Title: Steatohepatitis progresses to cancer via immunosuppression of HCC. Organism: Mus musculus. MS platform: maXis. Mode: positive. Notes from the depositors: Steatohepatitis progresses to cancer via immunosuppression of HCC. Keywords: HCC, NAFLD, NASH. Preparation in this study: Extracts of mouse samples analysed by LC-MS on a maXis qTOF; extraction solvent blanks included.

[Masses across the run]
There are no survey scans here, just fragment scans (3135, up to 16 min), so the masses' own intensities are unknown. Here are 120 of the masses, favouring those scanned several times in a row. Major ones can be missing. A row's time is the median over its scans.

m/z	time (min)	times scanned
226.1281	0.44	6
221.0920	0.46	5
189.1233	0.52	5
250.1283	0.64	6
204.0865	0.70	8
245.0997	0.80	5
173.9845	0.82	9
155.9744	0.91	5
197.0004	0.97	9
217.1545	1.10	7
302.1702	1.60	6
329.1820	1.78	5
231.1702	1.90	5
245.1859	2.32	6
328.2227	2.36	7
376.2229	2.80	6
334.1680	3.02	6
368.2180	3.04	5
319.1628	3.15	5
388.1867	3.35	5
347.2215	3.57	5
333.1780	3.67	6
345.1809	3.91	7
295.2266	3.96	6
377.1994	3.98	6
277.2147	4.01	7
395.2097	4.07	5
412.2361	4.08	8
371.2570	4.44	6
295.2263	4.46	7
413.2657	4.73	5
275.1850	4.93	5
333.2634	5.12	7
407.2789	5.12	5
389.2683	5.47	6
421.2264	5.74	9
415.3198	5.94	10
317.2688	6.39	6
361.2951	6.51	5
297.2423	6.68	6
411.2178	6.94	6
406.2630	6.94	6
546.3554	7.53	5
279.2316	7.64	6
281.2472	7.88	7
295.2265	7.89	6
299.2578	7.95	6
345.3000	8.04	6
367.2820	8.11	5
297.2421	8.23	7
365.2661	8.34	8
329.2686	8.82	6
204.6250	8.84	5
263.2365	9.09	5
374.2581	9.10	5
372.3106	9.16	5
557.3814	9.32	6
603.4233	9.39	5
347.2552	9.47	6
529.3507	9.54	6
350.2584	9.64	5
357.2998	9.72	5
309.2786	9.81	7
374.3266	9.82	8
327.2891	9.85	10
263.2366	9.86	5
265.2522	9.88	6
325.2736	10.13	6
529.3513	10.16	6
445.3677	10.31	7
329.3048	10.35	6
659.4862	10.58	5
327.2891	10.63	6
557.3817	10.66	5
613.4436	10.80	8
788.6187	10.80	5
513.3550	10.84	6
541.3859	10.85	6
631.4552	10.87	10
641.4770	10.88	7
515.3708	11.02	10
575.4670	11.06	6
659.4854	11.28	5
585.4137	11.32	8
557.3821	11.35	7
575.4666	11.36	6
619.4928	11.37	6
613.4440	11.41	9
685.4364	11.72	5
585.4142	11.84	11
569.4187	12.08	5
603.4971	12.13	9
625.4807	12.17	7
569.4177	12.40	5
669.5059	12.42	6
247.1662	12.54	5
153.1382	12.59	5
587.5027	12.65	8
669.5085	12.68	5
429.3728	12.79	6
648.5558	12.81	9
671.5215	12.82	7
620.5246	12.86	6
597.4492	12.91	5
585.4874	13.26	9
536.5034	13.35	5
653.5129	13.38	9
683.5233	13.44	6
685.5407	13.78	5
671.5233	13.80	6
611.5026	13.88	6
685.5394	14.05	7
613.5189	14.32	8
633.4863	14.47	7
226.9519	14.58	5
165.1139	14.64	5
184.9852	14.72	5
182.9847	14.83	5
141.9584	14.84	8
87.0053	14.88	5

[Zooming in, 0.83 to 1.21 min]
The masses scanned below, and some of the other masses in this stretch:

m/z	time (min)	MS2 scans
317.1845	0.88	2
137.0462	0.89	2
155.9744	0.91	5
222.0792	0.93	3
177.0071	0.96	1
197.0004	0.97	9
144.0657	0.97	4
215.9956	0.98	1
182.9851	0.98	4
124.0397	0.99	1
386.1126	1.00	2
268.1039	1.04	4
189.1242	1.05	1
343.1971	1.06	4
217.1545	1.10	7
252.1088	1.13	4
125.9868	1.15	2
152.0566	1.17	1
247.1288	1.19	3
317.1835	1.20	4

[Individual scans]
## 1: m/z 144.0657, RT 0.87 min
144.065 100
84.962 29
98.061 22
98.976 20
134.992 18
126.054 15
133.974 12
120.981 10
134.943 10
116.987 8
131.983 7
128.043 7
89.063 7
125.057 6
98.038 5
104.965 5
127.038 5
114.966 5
Ion formula probably C6H10NO3+.

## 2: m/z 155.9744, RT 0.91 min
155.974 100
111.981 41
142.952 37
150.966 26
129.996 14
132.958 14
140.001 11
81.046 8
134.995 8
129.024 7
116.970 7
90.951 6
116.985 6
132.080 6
Reads as inorganic or metal-containing ion.

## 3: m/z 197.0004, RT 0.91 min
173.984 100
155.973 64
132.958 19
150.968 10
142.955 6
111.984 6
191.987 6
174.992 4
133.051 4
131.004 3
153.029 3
Reads as inorganic or metal-containing ion.

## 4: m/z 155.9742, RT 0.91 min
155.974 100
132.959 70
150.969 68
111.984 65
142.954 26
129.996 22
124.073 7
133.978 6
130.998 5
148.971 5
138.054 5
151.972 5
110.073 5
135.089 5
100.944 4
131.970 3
Reads as inorganic or metal-containing ion.

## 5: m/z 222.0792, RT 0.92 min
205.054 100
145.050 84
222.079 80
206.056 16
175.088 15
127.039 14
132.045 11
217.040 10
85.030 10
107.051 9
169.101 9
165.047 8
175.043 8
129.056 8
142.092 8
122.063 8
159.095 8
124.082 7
Ion formula probably C8H16NO4S+. The call may need more than this one scan.
Peak assignments: 127.039: C6H7O3+ | 145.050: C6H9O4+ (loss of C2H7NS) | 175.043: C7H11O3S+ (loss of CH5NO) | 205.054: C8H13O4S+ (loss of NH3) | 222.079: precursor

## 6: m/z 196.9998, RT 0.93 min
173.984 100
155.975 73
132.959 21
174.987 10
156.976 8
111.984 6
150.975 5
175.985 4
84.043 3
Reads as inorganic or metal-containing ion.

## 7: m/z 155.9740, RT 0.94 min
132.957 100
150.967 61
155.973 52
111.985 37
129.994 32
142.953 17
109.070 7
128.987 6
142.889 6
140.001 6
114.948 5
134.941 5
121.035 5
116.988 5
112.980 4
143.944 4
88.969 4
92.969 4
Reads as inorganic or metal-containing ion.

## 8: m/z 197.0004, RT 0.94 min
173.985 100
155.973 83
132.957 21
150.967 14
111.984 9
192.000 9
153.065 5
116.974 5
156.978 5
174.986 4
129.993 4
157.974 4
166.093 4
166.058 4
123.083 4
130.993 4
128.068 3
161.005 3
Reads as inorganic or metal-containing ion.

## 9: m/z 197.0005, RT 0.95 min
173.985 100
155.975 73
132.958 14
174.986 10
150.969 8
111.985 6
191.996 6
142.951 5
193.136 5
Reads as inorganic or metal-containing ion.

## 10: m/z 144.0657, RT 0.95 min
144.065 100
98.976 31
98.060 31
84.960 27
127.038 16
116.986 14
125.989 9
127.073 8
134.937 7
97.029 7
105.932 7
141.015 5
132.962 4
Likely formula C6H9NO3 ([M+H]+, ion C6H10NO3+).

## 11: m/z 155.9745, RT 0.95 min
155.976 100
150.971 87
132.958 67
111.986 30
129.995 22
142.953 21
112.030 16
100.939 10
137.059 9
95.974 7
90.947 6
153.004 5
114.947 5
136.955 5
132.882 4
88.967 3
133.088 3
Reads as inorganic or metal-containing ion.

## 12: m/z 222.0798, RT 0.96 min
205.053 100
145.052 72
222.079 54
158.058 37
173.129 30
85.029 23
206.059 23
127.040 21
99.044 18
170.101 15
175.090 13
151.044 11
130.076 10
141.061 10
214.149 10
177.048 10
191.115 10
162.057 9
Ion formula probably C8H16NO4S+. The call may need more than this one scan.

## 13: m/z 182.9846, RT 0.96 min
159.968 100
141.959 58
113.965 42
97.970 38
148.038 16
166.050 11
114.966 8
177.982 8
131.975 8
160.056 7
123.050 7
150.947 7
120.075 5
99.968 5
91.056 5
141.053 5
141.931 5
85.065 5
Reads as inorganic or metal-containing ion.

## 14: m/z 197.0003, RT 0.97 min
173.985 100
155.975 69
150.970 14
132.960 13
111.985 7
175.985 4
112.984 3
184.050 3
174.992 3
Reads as inorganic or metal-containing ion.

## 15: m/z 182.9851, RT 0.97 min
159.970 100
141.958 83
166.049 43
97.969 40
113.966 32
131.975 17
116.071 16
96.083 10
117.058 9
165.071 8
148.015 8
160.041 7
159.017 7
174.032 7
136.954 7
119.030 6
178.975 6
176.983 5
Reads as inorganic or metal-containing ion.

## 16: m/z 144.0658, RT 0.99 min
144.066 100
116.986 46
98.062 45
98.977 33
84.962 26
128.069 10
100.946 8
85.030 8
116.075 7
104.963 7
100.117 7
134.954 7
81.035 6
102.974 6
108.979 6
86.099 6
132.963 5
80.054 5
Ion formula probably C6H10NO3+.

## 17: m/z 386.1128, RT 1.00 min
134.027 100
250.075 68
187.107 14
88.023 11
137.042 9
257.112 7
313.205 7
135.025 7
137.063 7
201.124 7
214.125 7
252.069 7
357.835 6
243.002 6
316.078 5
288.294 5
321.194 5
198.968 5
[M+H]+ of C14H19N5O6S, probably NC(CCSCC1OC(n2cnc3c(O)ncnc32)C(O)C1O)C(=O)O. Likely class: 5'-deoxyribonucleosides.
Peak assignments: 134.027: C4H8NO2S+ | 137.042: C8H9S+ | 137.063: C5H13O2S+ | 187.107: C8H15N2O3+ | 201.124: C9H17N2O3+ | 252.069: C12H14NO3S+
Possible structures for C14H19N5O6S [M+H]+ (probability): 83% NC(CCSCC1OC(n2cnc3c(O)ncnc32)C(O)C1O)C(=O)O | 17% not listed

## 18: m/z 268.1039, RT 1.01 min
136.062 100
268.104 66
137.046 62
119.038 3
[M+H]+ of C10H13N5O4, probably Adenosine, Nc1ncnc2c1ncn2C1OC(CO)C(O)C1O. Likely class: Purine nucleosides.
Peak assignments: 136.062: C5H6N5+ protonated adenine | 137.046: C5H5N4O+ | 268.104: precursor
Possible structures for C10H13N5O4 [M+H]+ (probability): 82% Adenosine, Nc1ncnc2c1ncn2C1OC(CO)C(O)C1O | 18% not listed

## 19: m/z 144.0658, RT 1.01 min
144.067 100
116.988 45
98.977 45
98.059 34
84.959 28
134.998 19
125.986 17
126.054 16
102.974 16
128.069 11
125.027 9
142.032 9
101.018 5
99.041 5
Ion formula probably C6H10NO3+. Much of the strong signal is not assigned to this ion.

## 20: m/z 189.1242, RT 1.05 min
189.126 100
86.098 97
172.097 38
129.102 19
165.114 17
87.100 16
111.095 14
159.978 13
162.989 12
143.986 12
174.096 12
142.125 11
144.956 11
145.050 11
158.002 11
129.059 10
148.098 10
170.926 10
Losses from the precursor: NH3 to 172.097, C2H4O2 to 129.102. Fragments with one fitting formula: 129.102 C6H13N2O+. No formula scored well. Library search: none.

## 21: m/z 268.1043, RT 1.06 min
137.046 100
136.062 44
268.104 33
[M+H]+ of C10H13N5O4, probably Adenosine, Nc1ncnc2c1ncn2C1OC(CO)C(O)C1O. Likely class: Purine nucleosides.
Peak assignments: 136.062: C5H6N5+ protonated adenine | 137.046: C5H5N4O+ | 268.104: precursor
Possible structures for C10H13N5O4 [M+H]+ (probability): 77% Adenosine, Nc1ncnc2c1ncn2C1OC(CO)C(O)C1O | 23% not listed

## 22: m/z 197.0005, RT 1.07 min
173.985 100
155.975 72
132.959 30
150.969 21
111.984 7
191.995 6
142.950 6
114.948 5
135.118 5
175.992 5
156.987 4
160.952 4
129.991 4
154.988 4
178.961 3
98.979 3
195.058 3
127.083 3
Reads as inorganic or metal-containing ion.

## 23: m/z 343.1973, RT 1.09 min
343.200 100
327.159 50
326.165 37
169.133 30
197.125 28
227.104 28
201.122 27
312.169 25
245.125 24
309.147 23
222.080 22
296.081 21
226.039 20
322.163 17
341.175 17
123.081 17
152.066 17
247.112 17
Ion formula probably C15H27N4O5+. The call may need more than this one scan. Much of the strong signal is not assigned to this ion.

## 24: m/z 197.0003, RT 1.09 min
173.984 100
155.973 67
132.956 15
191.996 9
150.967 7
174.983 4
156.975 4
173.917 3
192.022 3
Reads as inorganic or metal-containing ion.

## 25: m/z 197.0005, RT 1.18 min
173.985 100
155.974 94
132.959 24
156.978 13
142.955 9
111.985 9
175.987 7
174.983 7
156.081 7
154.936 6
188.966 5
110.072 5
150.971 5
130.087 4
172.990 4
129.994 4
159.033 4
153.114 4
Reads as inorganic or metal-containing ion.

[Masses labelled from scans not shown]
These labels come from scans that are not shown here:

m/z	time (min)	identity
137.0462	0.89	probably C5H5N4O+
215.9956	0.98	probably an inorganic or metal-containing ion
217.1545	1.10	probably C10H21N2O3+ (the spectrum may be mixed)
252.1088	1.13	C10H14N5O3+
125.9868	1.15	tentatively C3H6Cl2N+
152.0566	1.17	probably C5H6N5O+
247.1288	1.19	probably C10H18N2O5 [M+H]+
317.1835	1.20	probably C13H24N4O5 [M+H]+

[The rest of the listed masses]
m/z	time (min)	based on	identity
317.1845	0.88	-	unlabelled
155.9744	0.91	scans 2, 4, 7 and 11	probably an inorganic or metal-containing ion
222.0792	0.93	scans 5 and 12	tentatively C8H16NO4S+
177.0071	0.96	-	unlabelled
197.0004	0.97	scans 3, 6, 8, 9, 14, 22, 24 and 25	probably an inorganic or metal-containing ion
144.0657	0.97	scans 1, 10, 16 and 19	probably C6H9NO3 [M+H]+
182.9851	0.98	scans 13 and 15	probably an inorganic or metal-containing ion
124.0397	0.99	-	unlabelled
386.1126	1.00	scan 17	likely NC(CCSCC1OC(n2cnc3c(O)ncnc32)C(O)C1O)C(=O)O, C14H19N5O6S [M+H]+
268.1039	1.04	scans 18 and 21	likely Adenosine, C10H13N5O4 [M+H]+
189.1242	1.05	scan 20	unlabelled
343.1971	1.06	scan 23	tentatively C15H27N4O5+ (the spectrum may be mixed)